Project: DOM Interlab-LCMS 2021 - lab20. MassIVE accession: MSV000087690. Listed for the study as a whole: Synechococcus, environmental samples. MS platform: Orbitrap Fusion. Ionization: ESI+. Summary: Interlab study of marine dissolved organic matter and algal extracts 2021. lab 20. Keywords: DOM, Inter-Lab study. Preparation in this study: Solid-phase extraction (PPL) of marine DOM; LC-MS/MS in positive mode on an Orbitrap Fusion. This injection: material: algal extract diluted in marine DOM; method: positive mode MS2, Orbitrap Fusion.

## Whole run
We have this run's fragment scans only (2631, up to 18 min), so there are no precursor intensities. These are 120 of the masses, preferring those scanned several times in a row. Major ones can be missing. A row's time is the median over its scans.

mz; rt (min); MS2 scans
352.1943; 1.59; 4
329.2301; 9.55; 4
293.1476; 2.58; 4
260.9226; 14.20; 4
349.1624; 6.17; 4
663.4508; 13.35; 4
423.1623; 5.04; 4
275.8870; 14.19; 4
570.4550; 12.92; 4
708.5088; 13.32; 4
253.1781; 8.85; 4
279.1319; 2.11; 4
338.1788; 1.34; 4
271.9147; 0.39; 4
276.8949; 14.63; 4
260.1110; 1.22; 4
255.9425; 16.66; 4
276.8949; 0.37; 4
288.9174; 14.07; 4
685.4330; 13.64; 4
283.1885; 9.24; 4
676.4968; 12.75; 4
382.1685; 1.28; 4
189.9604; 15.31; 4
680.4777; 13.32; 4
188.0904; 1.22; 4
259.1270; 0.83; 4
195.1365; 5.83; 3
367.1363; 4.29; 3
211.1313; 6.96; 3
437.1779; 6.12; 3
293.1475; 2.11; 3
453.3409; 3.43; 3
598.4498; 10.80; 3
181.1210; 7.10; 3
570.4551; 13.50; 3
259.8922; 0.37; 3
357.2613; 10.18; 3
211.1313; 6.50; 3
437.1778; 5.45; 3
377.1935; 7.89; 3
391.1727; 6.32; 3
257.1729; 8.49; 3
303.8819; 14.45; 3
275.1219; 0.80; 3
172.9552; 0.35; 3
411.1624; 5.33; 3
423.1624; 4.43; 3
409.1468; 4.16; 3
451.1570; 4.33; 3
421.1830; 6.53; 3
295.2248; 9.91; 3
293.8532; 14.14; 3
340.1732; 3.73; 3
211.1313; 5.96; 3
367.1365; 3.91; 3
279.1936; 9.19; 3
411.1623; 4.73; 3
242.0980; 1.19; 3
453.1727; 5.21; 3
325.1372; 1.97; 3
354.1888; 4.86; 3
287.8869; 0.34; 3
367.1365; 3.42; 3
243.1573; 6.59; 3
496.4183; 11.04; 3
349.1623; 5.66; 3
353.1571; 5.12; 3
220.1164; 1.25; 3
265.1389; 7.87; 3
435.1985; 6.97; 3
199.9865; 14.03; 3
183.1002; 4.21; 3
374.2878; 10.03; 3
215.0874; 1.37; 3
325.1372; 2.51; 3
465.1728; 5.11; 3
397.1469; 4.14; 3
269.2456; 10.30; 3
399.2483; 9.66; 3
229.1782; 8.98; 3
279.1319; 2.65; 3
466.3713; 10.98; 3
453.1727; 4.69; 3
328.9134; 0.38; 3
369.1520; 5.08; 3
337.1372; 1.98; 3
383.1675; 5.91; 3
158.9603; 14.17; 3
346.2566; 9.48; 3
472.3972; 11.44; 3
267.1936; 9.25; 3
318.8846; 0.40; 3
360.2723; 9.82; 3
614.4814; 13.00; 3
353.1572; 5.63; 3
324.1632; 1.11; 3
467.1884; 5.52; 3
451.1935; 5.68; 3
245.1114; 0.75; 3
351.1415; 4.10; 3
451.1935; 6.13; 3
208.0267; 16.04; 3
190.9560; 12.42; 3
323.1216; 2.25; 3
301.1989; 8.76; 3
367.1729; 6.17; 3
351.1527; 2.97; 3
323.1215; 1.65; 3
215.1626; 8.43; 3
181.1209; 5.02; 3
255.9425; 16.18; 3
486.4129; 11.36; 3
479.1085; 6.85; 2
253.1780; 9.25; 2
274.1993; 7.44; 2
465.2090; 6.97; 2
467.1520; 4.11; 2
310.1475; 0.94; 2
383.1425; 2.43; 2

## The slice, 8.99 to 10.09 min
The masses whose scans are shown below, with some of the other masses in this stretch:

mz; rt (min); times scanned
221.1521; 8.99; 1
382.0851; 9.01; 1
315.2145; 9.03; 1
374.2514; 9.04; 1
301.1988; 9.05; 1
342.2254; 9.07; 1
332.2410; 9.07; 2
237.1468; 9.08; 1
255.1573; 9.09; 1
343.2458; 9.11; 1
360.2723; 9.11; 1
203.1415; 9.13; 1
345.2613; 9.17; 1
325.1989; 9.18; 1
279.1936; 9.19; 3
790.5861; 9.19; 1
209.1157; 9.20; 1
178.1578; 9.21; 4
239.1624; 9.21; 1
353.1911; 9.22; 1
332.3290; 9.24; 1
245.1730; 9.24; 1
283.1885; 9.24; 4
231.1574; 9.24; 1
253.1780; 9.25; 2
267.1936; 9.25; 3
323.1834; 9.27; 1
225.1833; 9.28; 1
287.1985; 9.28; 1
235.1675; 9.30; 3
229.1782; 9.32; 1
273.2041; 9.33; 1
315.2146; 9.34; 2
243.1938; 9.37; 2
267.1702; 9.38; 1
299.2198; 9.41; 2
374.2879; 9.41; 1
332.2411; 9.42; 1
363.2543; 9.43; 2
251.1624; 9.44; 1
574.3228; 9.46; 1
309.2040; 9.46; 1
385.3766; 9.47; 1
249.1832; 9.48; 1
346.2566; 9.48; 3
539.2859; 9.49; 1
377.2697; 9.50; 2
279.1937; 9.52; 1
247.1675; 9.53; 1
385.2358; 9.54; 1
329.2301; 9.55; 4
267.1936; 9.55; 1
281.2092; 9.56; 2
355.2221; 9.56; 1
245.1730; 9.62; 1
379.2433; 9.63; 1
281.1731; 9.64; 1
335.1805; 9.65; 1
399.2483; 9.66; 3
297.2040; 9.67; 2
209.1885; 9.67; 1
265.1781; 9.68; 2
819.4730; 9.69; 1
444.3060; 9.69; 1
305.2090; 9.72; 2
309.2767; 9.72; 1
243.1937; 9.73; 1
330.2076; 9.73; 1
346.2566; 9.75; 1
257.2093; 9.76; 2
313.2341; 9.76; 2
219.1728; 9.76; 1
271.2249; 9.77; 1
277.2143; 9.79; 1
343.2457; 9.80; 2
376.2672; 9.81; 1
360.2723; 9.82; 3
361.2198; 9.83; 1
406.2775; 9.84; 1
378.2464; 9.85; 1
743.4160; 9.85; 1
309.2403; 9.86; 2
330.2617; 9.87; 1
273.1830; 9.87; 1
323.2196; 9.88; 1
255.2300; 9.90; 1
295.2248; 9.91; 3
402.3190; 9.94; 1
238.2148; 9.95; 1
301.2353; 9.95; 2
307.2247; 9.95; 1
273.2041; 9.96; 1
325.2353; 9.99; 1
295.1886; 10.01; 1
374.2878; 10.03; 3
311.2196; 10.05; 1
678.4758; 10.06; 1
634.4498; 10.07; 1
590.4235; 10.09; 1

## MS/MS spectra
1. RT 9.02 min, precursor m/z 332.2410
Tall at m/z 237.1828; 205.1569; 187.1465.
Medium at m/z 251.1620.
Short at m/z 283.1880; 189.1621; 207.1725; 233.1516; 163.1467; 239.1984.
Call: Ion formula C17H34NO5+; adduct and structure open.
Fragment ions:
163.1467: C12H19+
187.1465: C14H19+
189.1621: C14H21+
205.1569: C14H21O+
207.1725: C14H23O+
233.1516: C15H21O2+
237.1828: C15H25O2+
239.1984: C15H27O2+ (C2H7NO3 lost)
251.1620: C15H23O3+
283.1880: C16H27O4+

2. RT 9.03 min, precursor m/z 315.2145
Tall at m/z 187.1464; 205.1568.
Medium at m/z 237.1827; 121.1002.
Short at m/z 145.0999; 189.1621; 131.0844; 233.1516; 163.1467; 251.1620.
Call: Ion C17H31O5+, likely [M+H]+ of C17H30O5; structure open.
Fragment ions:
121.1002: C9H13+ (C8H18O5 lost)
131.0844: C10H11+
145.0999: C11H13+
163.1467: C12H19+ (C5H12O5 lost)
187.1464: C14H19+
189.1621: C14H21+
205.1568: C14H21O+
233.1516: C15H21O2+
237.1827: C15H25O2+ (C2H6O3 lost)
251.1620: C15H23O3+

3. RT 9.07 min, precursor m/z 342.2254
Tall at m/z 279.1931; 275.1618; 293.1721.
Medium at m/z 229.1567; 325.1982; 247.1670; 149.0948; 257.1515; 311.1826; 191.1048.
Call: Ion C18H32NO5+, likely [M+NH4]+ of C18H28O5; structure open.
Fragment ions:
149.0948: C10H13O+ (C8H19NO4 lost)
229.1567: C16H21O+
247.1670: C16H23O2+
257.1515: C17H21O2+
275.1618: C17H23O3+
279.1931: C17H27O3+ (CH5NO2 lost)
293.1721: C17H25O4+
311.1826: C17H27O5+ (CH5N lost)
325.1982: C18H29O5+ (NH3 lost)

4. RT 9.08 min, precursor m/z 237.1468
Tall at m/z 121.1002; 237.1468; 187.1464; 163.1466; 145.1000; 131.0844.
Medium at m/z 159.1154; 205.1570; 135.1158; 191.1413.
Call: Ion formula C14H21O3+; adduct and structure open. Possibly formed in the source.
Fragment ions:
121.1002: C9H13+ (C5H8O3 lost)
131.0844: C10H11+ (C4H10O3 lost)
135.1158: C10H15+ (C4H6O3 lost)
145.1000: C11H13+ (C3H8O3 lost)
159.1154: C12H15+ (C2H6O3 lost)
163.1466: C12H19+ (C2H2O3 lost)
191.1413: C13H19O+ (CH2O2 lost)
237.1468: C14H21O3+ precursor

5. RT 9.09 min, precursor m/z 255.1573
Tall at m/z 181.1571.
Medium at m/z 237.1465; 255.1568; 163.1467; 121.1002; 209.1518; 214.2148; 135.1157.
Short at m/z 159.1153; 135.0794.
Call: Ion formula C14H23O4+; adduct and structure open.
Fragment ions:
121.1002: C9H13+ (C5H10O4 lost)
135.0794: C9H11O+ (C5H12O3 lost)
135.1157: C10H15+ (C4H8O4 lost)
159.1153: C12H15+
163.1467: C12H19+ (C2H4O4 lost)
181.1571: C12H21O+ (C2H2O3 lost)
209.1518: C13H21O2+ (CH2O2 lost)
237.1465: C14H21O3+ (H2O lost)
255.1568: C14H23O4+ precursor

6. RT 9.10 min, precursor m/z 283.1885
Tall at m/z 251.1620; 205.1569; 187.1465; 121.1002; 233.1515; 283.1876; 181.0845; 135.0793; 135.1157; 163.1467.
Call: Ion formula C16H27O4+; adduct and structure open.
Fragment ions:
121.1002: C9H13+ (C7H14O4 lost)
135.0793: C9H11O+ (C7H16O3 lost)
135.1157: C10H15+ (C6H12O4 lost)
163.1467: C12H19+ (C4H8O4 lost)
181.0845: C10H13O3+ (C6H14O lost)
187.1465: C14H19+
205.1569: C14H21O+ (C2H6O3 lost)
233.1515: C15H21O2+
251.1620: C15H23O3+ (CH4O lost)
283.1876: C16H27O4+ precursor

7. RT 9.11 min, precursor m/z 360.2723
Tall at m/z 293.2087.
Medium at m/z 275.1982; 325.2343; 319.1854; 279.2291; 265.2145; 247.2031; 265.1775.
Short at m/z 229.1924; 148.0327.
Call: Ion C19H38NO5+, likely [M+NH4]+ of C19H34O5; structure open.
Fragment ions:
229.1924: C17H25+
247.2031: C17H27O+
265.1775: C16H25O3+
265.2145: C17H29O2+
275.1982: C18H27O2+
279.2291: C18H31O2+
293.2087: C18H29O3+
325.2343: C19H33O4+ (H2O + NH3 lost)

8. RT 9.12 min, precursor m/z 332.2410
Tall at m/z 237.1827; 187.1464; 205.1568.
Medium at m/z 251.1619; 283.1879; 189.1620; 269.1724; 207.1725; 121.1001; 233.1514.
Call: Appears at about the same time as scan 2, and together they fit one molecule, C17H30O5, as [M+H]+ there and [M+NH4]+ here. So this ion is probably C17H34NO5+.
Fragment ions:
121.1001: C9H13+
187.1464: C14H19+
189.1620: C14H21+
205.1568: C14H21O+
207.1725: C14H23O+
233.1514: C15H21O2+
237.1827: C15H25O2+
251.1619: C15H23O3+
269.1724: C15H25O4+
283.1879: C16H27O4+

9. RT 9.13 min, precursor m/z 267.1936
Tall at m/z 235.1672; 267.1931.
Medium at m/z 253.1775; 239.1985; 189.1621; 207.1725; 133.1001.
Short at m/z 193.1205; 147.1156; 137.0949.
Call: Ion formula C16H27O3+; adduct and structure open.
Fragment ions:
133.1001: C10H13+ (C6H14O3 lost)
137.0949: C9H13O+ (C7H14O2 lost)
147.1156: C11H15+ (C5H12O3 lost)
189.1621: C14H21+ (C2H6O3 lost)
193.1205: C12H17O2+ (C4H10O lost)
207.1725: C14H23O+ (C2H4O2 lost)
235.1672: C15H23O2+ (CH4O lost)
239.1985: C15H27O2+ (CO lost)
253.1775: C15H25O3+ (CH2 lost)
267.1931: C16H27O3+ precursor

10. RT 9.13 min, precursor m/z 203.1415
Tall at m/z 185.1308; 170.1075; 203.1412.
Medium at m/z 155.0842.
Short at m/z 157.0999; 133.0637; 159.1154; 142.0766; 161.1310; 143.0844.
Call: Ion formula C14H19O+; adduct and structure open.
Fragment ions:
133.0637: C9H9O+ (C5H10 lost)
143.0844: C11H11+ (C3H8O lost)
155.0842: C12H11+
157.0999: C12H13+ (C2H6O lost)
159.1154: C12H15+ (C2H4O lost)
161.1310: C12H17+ (C2H2O lost)
170.1075: C13H14+•
185.1308: C14H17+ (H2O lost)
203.1412: C14H19O+ precursor

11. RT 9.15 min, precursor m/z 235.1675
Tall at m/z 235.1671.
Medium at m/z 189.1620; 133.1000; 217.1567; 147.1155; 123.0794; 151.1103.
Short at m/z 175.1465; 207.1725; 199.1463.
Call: Ion formula C15H23O2+; adduct and structure open.
Fragment ions:
123.0794: C8H11O+ (C7H12O lost)
133.1000: C10H13+ (C5H10O2 lost)
147.1155: C11H15+ (C4H8O2 lost)
151.1103: C10H15O+ (C5H8O lost)
175.1465: C13H19+ (C2H4O2 lost)
189.1620: C14H21+ (CH2O2 lost)
199.1463: C15H19+ (2 H2O lost)
207.1725: C14H23O+ (CO lost)
217.1567: C15H21O+ (H2O lost)
235.1671: C15H23O2+ precursor

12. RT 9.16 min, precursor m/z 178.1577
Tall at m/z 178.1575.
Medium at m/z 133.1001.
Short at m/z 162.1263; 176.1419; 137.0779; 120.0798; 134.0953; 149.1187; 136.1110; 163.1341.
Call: Ion C12H20N+, likely [M+H]+ of C12H19N; structure open. Likely class: Benzene and substituted derivatives.
Possible structures for C12H19N [M+H]+ (probability):
2,6-Diisopropylaniline, CC(C)c1cccc(C(C)C)c1N 31%
other 69%
Fragment ions:
120.0798: C8H10N+ (C4H10 lost)
133.1001: C10H13+ (C2H7N lost)
134.0953: C9H12N+ (C3H8 lost)
136.1110: C9H14N+ (C3H6 lost)
149.1187: C10H15N+•
162.1263: C11H16N+ (CH4 lost)
178.1575: C12H20N+ precursor

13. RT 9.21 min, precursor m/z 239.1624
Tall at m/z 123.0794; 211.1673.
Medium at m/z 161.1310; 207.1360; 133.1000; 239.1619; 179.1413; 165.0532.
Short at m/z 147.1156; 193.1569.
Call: Ion formula C14H23O3+; adduct and structure open.
Fragment ions:
123.0794: C8H11O+ (C6H12O2 lost)
133.1000: C10H13+ (C4H10O3 lost)
147.1156: C11H15+ (C3H8O3 lost)
161.1310: C12H17+ (C2H6O3 lost)
179.1413: C12H19O+ (C2H4O2 lost)
193.1569: C13H21O+ (CH2O2 lost)
207.1360: C13H19O2+ (CH4O lost)
211.1673: C13H23O2+ (CO lost)
239.1619: C14H23O3+ precursor

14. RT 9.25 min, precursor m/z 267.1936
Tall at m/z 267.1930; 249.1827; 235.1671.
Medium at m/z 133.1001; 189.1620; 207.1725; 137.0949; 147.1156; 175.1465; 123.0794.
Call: Ion formula C16H27O3+; adduct and structure open.
Fragment ions:
123.0794: C8H11O+ (C8H16O2 lost)
133.1001: C10H13+ (C6H14O3 lost)
137.0949: C9H13O+ (C7H14O2 lost)
147.1156: C11H15+ (C5H12O3 lost)
175.1465: C13H19+ (C3H8O3 lost)
189.1620: C14H21+ (C2H6O3 lost)
207.1725: C14H23O+ (C2H4O2 lost)
235.1671: C15H23O2+ (CH4O lost)
249.1827: C16H25O2+ (H2O lost)
267.1930: C16H27O3+ precursor

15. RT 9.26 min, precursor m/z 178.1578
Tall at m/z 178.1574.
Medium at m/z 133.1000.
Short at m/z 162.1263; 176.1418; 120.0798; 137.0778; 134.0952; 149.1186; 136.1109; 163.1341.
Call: Ion C12H20N+, likely [M+H]+ of C12H19N; structure open. Likely class: Benzene and substituted derivatives.
Possible structures for C12H19N [M+H]+ (probability):
2,6-Diisopropylaniline, CC(C)c1cccc(C(C)C)c1N 31%
other 69%
Fragment ions:
120.0798: C8H10N+ (C4H10 lost)
133.1000: C10H13+ (C2H7N lost)
134.0952: C9H12N+ (C3H8 lost)
136.1109: C9H14N+ (C3H6 lost)
149.1186: C10H15N+•
162.1263: C11H16N+ (CH4 lost)
178.1574: C12H20N+ precursor

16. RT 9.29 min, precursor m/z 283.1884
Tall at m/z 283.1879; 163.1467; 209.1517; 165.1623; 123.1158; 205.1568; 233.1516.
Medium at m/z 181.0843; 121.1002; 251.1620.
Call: Ion C16H27O4+, likely [M+H]+ of C16H26O4; structure open.
Fragment ions:
121.1002: C9H13+ (C7H14O4 lost)
123.1158: C9H15+ (C7H12O4 lost)
163.1467: C12H19+ (C4H8O4 lost)
165.1623: C12H21+ (C4H6O4 lost)
181.0843: C10H13O3+ (C6H14O lost)
205.1568: C14H21O+ (C2H6O3 lost)
209.1517: C13H21O2+ (C3H6O2 lost)
233.1516: C15H21O2+
251.1620: C15H23O3+ (CH4O lost)
283.1879: C16H27O4+ precursor

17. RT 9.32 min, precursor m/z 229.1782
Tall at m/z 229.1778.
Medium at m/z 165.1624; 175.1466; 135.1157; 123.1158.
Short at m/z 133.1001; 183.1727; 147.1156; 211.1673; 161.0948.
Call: Ion formula C13H25O3+; adduct and structure open.
Fragment ions:
123.1158: C9H15+ (C4H10O3 lost)
133.1001: C10H13+
135.1157: C10H15+
147.1156: C11H15+
165.1624: C12H21+ (CH2O2 + H2O lost)
175.1466: C13H19+ (3 H2O lost)
183.1727: C12H23O+ (CH2O2 lost)
211.1673: C13H23O2+ (H2O lost)
229.1778: C13H25O3+ precursor

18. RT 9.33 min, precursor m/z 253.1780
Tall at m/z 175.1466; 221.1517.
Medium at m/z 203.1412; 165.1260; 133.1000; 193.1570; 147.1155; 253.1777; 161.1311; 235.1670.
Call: Level 3: related to the [M+H]+ ion of Terrecyclic Acid, C=C1C(=O)CC2C3CCC(C(=O)O)C12CC3(C)C, with +H4 (+4.0313 Da). Ion C15H25O3+, neutral C15H24O3. Treat the relationship as a lead only.
Fragment ions:
133.1000: C10H13+ (C5H12O3 lost)
147.1155: C11H15+ (C4H10O3 lost)
161.1311: C12H17+ (C3H8O3 lost)
165.1260: C11H17O+ (C4H8O2 lost)
175.1466: C13H19+ (C2H6O3 lost)
193.1570: C13H21O+ (C2H4O2 lost)
203.1412: C14H19O+
221.1517: C14H21O2+ (CH4O lost)
235.1670: C15H23O2+ (H2O lost)
253.1777: C15H25O3+ precursor

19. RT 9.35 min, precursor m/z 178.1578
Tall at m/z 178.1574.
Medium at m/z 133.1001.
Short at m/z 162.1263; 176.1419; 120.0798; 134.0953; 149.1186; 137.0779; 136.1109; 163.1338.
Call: Ion C12H20N+, likely [M+H]+ of C12H19N; structure open. Likely class: Benzene and substituted derivatives.
Possible structures for C12H19N [M+H]+ (probability):
2,6-Diisopropylaniline, CC(C)c1cccc(C(C)C)c1N 31%
other 69%
Fragment ions:
120.0798: C8H10N+ (C4H10 lost)
133.1001: C10H13+ (C2H7N lost)
134.0953: C9H12N+ (C3H8 lost)
136.1109: C9H14N+ (C3H6 lost)
149.1186: C10H15N+•
162.1263: C11H16N+ (CH4 lost)
178.1574: C12H20N+ precursor

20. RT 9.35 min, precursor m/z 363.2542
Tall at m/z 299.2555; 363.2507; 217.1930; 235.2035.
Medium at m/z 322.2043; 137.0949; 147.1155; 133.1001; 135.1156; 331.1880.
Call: Fragments with one fitting formula: 147.1155 C11H15+, 137.0949 C9H13O+, 135.1156 C10H15+, 133.1001 C10H13+. Formula candidates: C19H39O4S+ 0.10.

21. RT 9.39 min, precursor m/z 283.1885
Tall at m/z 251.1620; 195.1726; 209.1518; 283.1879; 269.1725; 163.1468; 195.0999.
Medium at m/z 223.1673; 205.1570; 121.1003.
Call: Ion C16H27O4+, likely [M+H]+ of C16H26O4; structure open.
Possible structures for C16H26O4 [M+H]+ (probability):
C=C1C(=O)OC(CCCCCCCCC)C1C(=O)OC 21%
other 79%
Fragment ions:
121.1003: C9H13+ (C7H14O4 lost)
163.1468: C12H19+ (C4H8O4 lost)
195.0999: C11H15O3+ (C5H12O lost)
195.1726: C13H23O+ (C3H4O3 lost)
205.1570: C14H21O+ (C2H6O3 lost)
209.1518: C13H21O2+ (C3H6O2 lost)
223.1673: C14H23O2+ (C2H4O2 lost)
251.1620: C15H23O3+ (CH4O lost)
269.1725: C15H25O4+ (CH2 lost)
283.1879: C16H27O4+ precursor

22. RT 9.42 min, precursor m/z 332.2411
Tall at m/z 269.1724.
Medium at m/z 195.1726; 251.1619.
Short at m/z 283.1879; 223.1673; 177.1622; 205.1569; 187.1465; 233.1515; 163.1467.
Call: Ion formula C17H34NO5+; adduct and structure open.
Fragment ions:
177.1622: C13H21+
195.1726: C13H23O+ (C4H11NO4 lost)
223.1673: C14H23O2+
251.1619: C15H23O3+
269.1724: C15H25O4+
283.1879: C16H27O4+

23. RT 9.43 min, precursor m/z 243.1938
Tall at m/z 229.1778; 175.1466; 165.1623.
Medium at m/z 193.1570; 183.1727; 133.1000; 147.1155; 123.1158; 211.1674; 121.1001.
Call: Ion C14H27O3+, likely [M+H]+ of C14H26O3; structure open.
Fragment ions:
121.1001: C9H13+
123.1158: C9H15+ (C5H12O3 lost)
133.1000: C10H13+
147.1155: C11H15+
165.1623: C12H21+ (C2H6O3 lost)
175.1466: C13H19+
183.1727: C12H23O+ (C2H4O2 lost)
193.1570: C13H21O+
211.1674: C13H23O2+ (CH4O lost)
229.1778: C13H25O3+ (CH2 lost)

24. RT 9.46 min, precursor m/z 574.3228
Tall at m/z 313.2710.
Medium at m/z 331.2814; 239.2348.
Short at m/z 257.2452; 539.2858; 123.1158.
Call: Tentatively the lipid SQMG 16:0 (C25H48O11S, [M+NH4]+).
Fragment ions:
239.2348: C16H31O+
257.2452: C16H33O2+
313.2710: C19H37O3+
331.2814: C19H39O4+

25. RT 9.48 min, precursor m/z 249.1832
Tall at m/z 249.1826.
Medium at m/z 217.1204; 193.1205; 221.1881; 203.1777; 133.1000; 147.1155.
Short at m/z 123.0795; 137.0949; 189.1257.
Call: Ion formula C16H25O2+; adduct and structure open.
Fragment ions:
123.0795: C8H11O+ (C8H14O lost)
133.1000: C10H13+ (C6H12O2 lost)
137.0949: C9H13O+ (C7H12O lost)
147.1155: C11H15+ (C5H10O2 lost)
189.1257: C13H17O+ (C3H8O lost)
193.1205: C12H17O2+ (C4H8 lost)
203.1777: C15H23+ (CH2O2 lost)
221.1881: C15H25O+ (CO lost)
249.1826: C16H25O2+ precursor

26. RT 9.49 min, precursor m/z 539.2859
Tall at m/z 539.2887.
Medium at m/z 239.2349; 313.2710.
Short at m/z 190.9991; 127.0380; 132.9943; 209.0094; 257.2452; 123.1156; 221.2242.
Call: Appears at about the same time as scan 24, and together they fit one molecule, C25H48O11S, as [M+NH4]+ there and [M+H-H2O]+ here. Without that clue: Fragments with one fitting formula: 127.0380 C6H7O3+, 123.1156 C9H15+. Formula candidates: C26H43N4O6S+ 0.19.

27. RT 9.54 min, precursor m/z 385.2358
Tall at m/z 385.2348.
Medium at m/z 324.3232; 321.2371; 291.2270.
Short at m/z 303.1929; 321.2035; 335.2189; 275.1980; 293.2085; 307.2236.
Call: Tentative composition C19H38NaO4S+. This scan alone may not settle the call.

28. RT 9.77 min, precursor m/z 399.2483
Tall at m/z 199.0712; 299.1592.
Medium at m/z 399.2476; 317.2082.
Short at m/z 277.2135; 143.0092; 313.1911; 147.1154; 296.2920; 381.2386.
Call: Tentatively Tri(butoxyethyl)phosphate, CCCCOCCOP(=O)(OCCOCCCC)OCCOCCCC or a related isomer (C18H39O7P, [M+H]+). Likely class: Organic phosphoric acids and derivatives.
Possible structures for C18H39O7P [M+H]+ (probability):
Tri(butoxyethyl)phosphate, CCCCOCCOP(=O)(OCCOCCCC)OCCOCCCC 63%
tris[1-(2-methylpropoxy)ethyl] phosphate, CC(C)COC(C)OP(=O)(OC(C)OCC(C)C)OC(C)OCC(C)C 8%
other 29%
Fragment ions:
143.0092: C2H8O5P+
147.1154: C11H15+
199.0712: C6H16O5P+
299.1592: C12H28O6P+ (C6H12O lost)
313.1911: C17H30O3P+
399.2476: C18H40O7P+ precursor

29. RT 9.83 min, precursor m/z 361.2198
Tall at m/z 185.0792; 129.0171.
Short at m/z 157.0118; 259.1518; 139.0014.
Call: Tributyl citrate, C18H32O7, [M+H]+, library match (level 2). SMILES CCCCOC(=O)CC(O)(CC(=O)OCCCC)C(=O)OCCCC. Compound class: Carboxylic acids and derivatives.
Fragment ions:
129.0171: C5H5O4+
157.0118: C6H5O5+
185.0792: C9H13O4+ (C9H20O3 lost)
259.1518: C13H23O5+ (C5H10O2 lost)

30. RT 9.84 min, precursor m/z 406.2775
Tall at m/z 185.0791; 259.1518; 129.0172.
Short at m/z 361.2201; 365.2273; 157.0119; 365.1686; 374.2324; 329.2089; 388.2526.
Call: Ion C20H40NO7+, likely [M+NH4]+ of C20H36O7; structure open. Likely class: Carboxylic acids and derivatives.
Possible structures for C20H36O7 [M+NH4]+ (probability):
CCCCCCOC(=O)C(O)(CC(=O)OCCCC)CC(=O)OCCCC 28%
CCCCCCOC(=O)CC(O)(CC(=O)OCCCC)C(=O)OCCCC (in silico) 15%
tributyl 2-ethoxypropane-1,2,3-tricarboxylate, CCCCOC(=O)CC(CC(=O)OCCCC)(OCC)C(=O)OCCCC 4%
other 53%
Fragment ions:
129.0172: C5H5O4+
157.0119: C6H5O5+
185.0791: C9H13O4+
259.1518: C13H23O5+ (C7H17NO2 lost)
361.2201: C18H33O7+ (C2H7N lost)

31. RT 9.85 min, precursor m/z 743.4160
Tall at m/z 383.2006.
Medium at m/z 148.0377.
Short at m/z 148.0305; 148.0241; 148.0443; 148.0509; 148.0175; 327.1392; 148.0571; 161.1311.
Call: Comes out with scan 29, and the two masses fit one molecule, C18H32O7, as [M+H]+ there and [2M+Na]+ here. Tentatively Tributyl citrate, CCCCOC(=O)CC(O)(CC(=O)OCCCC)C(=O)OCCCC (C18H32O7, [2M+Na]+). This ion alone may not settle the call.
Fragment ions:
161.1311: C12H17+
327.1392: C14H24NaO7+
383.2006: C18H32NaO7+

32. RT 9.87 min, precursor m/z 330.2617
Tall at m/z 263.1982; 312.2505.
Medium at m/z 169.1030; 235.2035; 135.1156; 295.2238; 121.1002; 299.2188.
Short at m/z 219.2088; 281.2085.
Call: Ion formula C18H36NO4+; adduct and structure open.
Fragment ions:
121.1002: C9H13+
135.1156: C10H15+
219.2088: C16H27+
235.2035: C16H27O+
263.1982: C17H27O2+
281.2085: C17H29O3+
295.2238: C18H31O3+ (H2O + NH3 lost)
299.2188: C17H31O4+ (CH5N lost)
312.2505: C18H34NO3+ (H2O lost)

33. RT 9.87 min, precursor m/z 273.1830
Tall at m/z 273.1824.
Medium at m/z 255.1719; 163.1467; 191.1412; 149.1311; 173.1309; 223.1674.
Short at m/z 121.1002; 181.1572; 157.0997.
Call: Ion formula C18H25O2+; adduct and structure open.
Fragment ions:
121.1002: C9H13+ (C9H12O2 lost)
149.1311: C11H17+ (C7H8O2 lost)
157.0997: C12H13+ (C6H12O2 lost)
163.1467: C12H19+ (C6H6O2 lost)
173.1309: C13H17+ (C5H8O2 lost)
181.1572: C12H21O+ (C6H4O lost)
191.1412: C13H19O+ (C5H6O lost)
223.1674: C14H23O2+ (C4H2 lost)
255.1719: C18H23O+ (H2O lost)
273.1824: C18H25O2+ precursor

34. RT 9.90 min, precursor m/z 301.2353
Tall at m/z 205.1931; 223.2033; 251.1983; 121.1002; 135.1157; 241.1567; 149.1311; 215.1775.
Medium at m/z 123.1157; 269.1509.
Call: Ion C17H33O4+, likely [M+H]+ of C17H32O4; structure open.
Fragment ions:
121.1002: C9H13+
123.1157: C9H15+ (C8H18O4 lost)
135.1157: C10H15+
149.1311: C11H17+
205.1931: C15H25+
215.1775: C16H23+
223.2033: C15H27O+ (C2H6O3 lost)
251.1983: C16H27O2+

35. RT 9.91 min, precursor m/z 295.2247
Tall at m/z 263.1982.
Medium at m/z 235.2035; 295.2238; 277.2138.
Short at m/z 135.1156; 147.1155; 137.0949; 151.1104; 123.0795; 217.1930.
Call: Ion formula C18H31O3+; adduct and structure open.
Fragment ions:
123.0795: C8H11O+ (C10H20O2 lost)
135.1156: C10H15+ (C8H16O3 lost)
137.0949: C9H13O+ (C9H18O2 lost)
147.1155: C11H15+ (C7H16O3 lost)
151.1104: C10H15O+ (C8H16O2 lost)
217.1930: C16H25+ (C2H6O3 lost)
235.2035: C16H27O+ (C2H4O2 lost)
263.1982: C17H27O2+ (CH4O lost)
277.2138: C18H29O2+ (H2O lost)
295.2238: C18H31O3+ precursor

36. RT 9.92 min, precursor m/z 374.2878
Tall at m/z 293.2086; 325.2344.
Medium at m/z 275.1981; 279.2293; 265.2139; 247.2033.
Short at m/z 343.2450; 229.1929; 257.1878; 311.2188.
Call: Ion formula C20H40NO5+; adduct and structure open.
Fragment ions:
229.1929: C17H25+
247.2033: C17H27O+
257.1878: C18H25O+
265.2139: C17H29O2+
275.1981: C18H27O2+
279.2293: C18H31O2+
293.2086: C18H29O3+
311.2188: C18H31O4+
325.2344: C19H33O4+
343.2450: C19H35O5+ (CH5N lost)

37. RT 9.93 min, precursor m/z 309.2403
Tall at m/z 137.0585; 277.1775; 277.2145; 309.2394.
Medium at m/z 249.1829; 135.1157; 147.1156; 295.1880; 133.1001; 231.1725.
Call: Ion formula C19H33O3+; adduct and structure open.
Fragment ions:
133.1001: C10H13+ (C9H20O3 lost)
135.1157: C10H15+ (C9H18O3 lost)
137.0585: C8H9O2+ (C11H24O lost)
147.1156: C11H15+ (C8H18O3 lost)
231.1725: C16H23O+
249.1829: C16H25O2+ (C3H8O lost)
277.2145: C18H29O2+ (CH4O lost)
309.2394: C19H33O3+ precursor

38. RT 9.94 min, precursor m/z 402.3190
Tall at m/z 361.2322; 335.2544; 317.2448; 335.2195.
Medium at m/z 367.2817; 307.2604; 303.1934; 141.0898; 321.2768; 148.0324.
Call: Ion C22H44NO5+, likely [M+NH4]+ of C22H40O5; structure open.
Fragment ions:
141.0898: C8H13O2+
307.2604: C20H35O2+
317.2448: C21H33O2+
321.2768: C21H37O2+
335.2544: C21H35O3+
367.2817: C22H39O4+ (H2O + NH3 lost)

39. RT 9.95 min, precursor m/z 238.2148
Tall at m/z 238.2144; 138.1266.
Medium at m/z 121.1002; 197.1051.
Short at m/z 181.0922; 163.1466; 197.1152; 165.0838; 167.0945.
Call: Ion formula C15H28NO+; adduct and structure open.
Fragment ions:
121.1002: C9H13+ (C6H15NO lost)
138.1266: C9H16N+ (C6H12O lost)
238.2144: C15H28NO+ precursor

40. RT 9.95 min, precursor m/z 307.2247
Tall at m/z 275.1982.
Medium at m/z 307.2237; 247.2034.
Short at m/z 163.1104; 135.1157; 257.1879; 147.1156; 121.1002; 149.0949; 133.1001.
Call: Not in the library, but it fragments like 8-[3-oxo-2-[(E)-pent-2-enyl]cyclopenten-1-yl]octanoic acid (CCC=CCC1=C(CCCCCCCC(=O)O)CCC1=O) offset by +14.0157 = +CH2. Ion C19H31O3+, neutral C19H30O3. The link is tentative.
Fragment ions:
121.1002: C9H13+ (C10H18O3 lost)
133.1001: C10H13+ (C9H18O3 lost)
135.1157: C10H15+ (C9H16O3 lost)
147.1156: C11H15+ (C8H16O3 lost)
149.0949: C10H13O+ (C9H18O2 lost)
163.1104: C11H15O+ (C8H16O2 lost)
247.2034: C17H27O+ (C2H4O2 lost)
257.1879: C18H25O+
275.1982: C18H27O2+ (CH4O lost)
307.2237: C19H31O3+ precursor

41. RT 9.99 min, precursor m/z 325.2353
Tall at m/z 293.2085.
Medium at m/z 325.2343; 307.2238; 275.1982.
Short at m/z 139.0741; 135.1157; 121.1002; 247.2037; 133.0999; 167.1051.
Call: Ion formula C19H33O4+; adduct and structure open.
Fragment ions:
121.1002: C9H13+
133.0999: C10H13+ (C9H20O4 lost)
135.1157: C10H15+ (C9H18O4 lost)
139.0741: C8H11O2+ (C11H22O2 lost)
167.1051: C10H15O2+ (C9H18O2 lost)
247.2037: C17H27O+ (C2H6O3 lost)
275.1982: C18H27O2+
293.2085: C18H29O3+ (CH4O lost)
307.2238: C19H31O3+ (H2O lost)
325.2343: C19H33O4+ precursor

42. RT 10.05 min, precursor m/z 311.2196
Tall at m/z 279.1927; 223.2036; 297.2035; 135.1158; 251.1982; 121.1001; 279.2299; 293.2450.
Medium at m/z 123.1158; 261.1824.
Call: Ion formula C18H31O4+; adduct and structure open.
Fragment ions:
121.1001: C9H13+ (C9H18O4 lost)
123.1158: C9H15+ (C9H16O4 lost)
135.1158: C10H15+ (C8H16O4 lost)
223.2036: C15H27O+ (C3H4O3 lost)
251.1982: C16H27O2+ (C2H4O2 lost)
261.1824: C17H25O2+
279.1927: C17H27O3+ (CH4O lost)
297.2035: C17H29O4+ (CH2 lost)

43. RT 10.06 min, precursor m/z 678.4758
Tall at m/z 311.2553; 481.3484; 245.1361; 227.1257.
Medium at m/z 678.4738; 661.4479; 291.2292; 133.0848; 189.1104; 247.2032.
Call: Tentative composition C35H68NO11+. This scan alone may not settle the call.
Possible structures for C35H64O11 [M+NH4]+ (probability):
CCCCCCCCCc1ccc(OCCOCCOCCOCCOCCOCCOCCOCCOCCOCCO)cc1 17%
CCCCCCC(C)(C)c1ccc(OCCOCCOCCOCCOCCOCCOCCOCCOCCOCCO)cc1 10%
other 73%
Fragment ions:
133.0848: C6H13O3+
189.1104: C9H17O4+
227.1257: C12H19O4+
245.1361: C12H21O5+
247.2032: C17H27O+
291.2292: C19H31O2+
311.2553: C19H35O3+
661.4479: C35H65O11+ (NH3 lost)
678.4738: C35H68NO11+ precursor

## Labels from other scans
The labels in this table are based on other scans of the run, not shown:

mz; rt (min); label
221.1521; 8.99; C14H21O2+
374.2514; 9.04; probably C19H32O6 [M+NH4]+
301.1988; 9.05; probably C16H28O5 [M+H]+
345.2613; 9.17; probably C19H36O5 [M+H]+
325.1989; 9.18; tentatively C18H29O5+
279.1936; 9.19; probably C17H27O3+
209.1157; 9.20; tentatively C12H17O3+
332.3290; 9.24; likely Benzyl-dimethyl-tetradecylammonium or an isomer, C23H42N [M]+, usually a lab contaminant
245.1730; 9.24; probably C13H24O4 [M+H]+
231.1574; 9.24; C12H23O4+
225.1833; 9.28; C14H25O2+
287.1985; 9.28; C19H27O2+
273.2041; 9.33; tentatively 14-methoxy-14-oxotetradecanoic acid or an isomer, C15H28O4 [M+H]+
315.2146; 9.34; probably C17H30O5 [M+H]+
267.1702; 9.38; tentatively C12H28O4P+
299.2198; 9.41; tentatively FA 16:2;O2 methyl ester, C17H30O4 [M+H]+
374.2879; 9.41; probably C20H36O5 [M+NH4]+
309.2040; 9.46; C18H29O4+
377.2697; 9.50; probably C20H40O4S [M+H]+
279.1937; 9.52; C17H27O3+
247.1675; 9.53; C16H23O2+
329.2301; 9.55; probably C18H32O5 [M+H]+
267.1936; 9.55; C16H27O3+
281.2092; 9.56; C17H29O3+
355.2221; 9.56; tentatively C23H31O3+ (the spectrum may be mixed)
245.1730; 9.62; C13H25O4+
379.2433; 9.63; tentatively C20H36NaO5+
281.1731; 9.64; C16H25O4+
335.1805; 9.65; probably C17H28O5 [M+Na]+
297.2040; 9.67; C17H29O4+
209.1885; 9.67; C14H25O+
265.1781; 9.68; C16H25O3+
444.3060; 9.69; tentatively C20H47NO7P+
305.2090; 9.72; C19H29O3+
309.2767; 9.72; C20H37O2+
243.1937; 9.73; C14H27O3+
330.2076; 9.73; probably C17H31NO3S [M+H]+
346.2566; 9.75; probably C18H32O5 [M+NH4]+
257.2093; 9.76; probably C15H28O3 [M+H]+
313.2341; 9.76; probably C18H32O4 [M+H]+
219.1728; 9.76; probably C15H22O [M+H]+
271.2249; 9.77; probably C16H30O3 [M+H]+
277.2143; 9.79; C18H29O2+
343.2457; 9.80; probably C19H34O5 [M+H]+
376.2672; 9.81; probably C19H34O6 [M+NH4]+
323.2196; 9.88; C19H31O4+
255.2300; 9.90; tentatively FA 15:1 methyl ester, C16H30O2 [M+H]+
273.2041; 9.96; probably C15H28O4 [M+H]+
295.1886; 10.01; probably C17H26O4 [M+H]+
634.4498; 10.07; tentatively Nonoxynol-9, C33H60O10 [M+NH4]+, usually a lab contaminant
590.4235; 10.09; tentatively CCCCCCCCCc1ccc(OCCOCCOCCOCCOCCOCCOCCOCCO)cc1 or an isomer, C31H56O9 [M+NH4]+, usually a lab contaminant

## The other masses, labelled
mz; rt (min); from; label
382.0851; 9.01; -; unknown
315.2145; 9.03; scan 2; probably C17H30O5 [M+H]+
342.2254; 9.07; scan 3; probably C18H28O5 [M+NH4]+
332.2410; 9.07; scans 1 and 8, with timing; probably [M+NH4]+ of the molecule that gives 315.2145 (C17H30O5)
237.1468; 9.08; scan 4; C14H21O3+
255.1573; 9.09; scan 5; C14H23O4+
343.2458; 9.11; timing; probably [M+H]+ of the molecule that gives 360.2723 (C19H34O5)
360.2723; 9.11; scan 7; probably C19H34O5 [M+NH4]+
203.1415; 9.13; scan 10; C14H19O+
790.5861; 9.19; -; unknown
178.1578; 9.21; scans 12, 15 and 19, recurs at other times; probably C12H19N [M+H]+ (perhaps background, or a peak's tail)
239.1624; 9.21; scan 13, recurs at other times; C14H23O3+ (perhaps background, or a peak's tail)
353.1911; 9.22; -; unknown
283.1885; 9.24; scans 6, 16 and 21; probably C16H26O4 [M+H]+
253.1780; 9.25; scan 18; probably C15H24O3 [M+H]+
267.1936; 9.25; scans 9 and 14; C16H27O3+
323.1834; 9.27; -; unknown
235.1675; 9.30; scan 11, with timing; probably [M+H-H2O]+ of the molecule that gives 253.1780 (C15H24O3)
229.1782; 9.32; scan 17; C13H25O3+
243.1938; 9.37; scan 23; probably C14H26O3 [M+H]+
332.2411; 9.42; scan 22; C17H34NO5+
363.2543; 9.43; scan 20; unknown
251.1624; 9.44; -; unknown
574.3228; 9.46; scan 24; tentatively SQMG 16:0, C25H48O11S [M+NH4]+
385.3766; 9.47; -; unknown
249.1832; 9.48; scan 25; C16H25O2+
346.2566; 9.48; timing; probably [M+NH4]+ of the molecule that gives 329.2301 (C18H32O5)
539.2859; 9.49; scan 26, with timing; probably [M+H-H2O]+ of the molecule that gives 574.3228 (tentatively SQMG 16:0)
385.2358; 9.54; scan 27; tentatively C19H38NaO4S+
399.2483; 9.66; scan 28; tentatively Tri(butoxyethyl)phosphate or an isomer, C18H39O7P [M+H]+, usually a lab contaminant
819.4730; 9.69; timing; probably [2M+Na]+ of the molecule that gives 399.2483 (tentatively Tri(butoxyethyl)phosphate or an isomer), usually a lab contaminant
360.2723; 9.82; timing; probably [M+NH4]+ of the molecule that gives 343.2457 (C19H34O5)
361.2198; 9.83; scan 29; putatively Tributyl citrate, C18H32O7 [M+H]+, usually a lab contaminant
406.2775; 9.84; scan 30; probably C20H36O7 [M+NH4]+
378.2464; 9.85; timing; probably [M+NH4]+ of the molecule that gives 361.2198 (putatively Tributyl citrate), usually a lab contaminant
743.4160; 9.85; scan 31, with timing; probably [2M+Na]+ of the molecule that gives 361.2198 (putatively Tributyl citrate), usually a lab contaminant
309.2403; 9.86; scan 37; C19H33O3+
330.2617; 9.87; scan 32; C18H36NO4+
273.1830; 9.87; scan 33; C18H25O2+
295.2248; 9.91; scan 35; C18H31O3+
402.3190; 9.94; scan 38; probably C22H40O5 [M+NH4]+
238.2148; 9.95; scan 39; C15H28NO+
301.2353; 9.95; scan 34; probably C17H32O4 [M+H]+
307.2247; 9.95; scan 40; C19H31O3+
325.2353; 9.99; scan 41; C19H33O4+
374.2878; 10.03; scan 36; C20H40NO5+
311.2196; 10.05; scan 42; C18H31O4+
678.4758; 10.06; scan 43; tentatively C35H68NO11+, in a PEG-type series, so probably a contaminant

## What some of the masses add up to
- At 9.03 min, 2 masses probably come from one molecule, C17H30O5: 315.2145 [M+H]+ and 332.2410 [M+NH4]+.
- At 9.11 min, 2 masses probably come from one molecule, C19H34O5: 360.2723 [M+NH4]+ and 343.2458 [M+H]+.
- At 9.25 min, 2 masses probably come from one molecule, C15H24O3: 253.1780 [M+H]+ and 235.1675 [M+H-H2O]+.
- At 9.46 min, 2 masses probably come from one molecule, tentatively SQMG 16:0 (C25H48O11S): 574.3228 [M+NH4]+ and 539.2859 [M+H-H2O]+.
- At 9.55 min, 2 masses probably come from one molecule, C18H32O5: 329.2301 [M+H]+ and 346.2566 [M+NH4]+.
- At 9.66 min, 2 masses probably come from one molecule, tentatively Tri(butoxyethyl)phosphate or an isomer (C18H39O7P), usually a lab contaminant: 399.2483 [M+H]+ and 819.4730 [2M+Na]+.
- At 9.80 min, 2 masses probably come from one molecule, C19H34O5: 343.2457 [M+H]+ and 360.2723 [M+NH4]+.
- At 9.83 min, 3 masses probably come from one molecule, putatively Tributyl citrate (C18H32O7), usually a lab contaminant: 361.2198 [M+H]+, 378.2464 [M+NH4]+ and 743.4160 [2M+Na]+.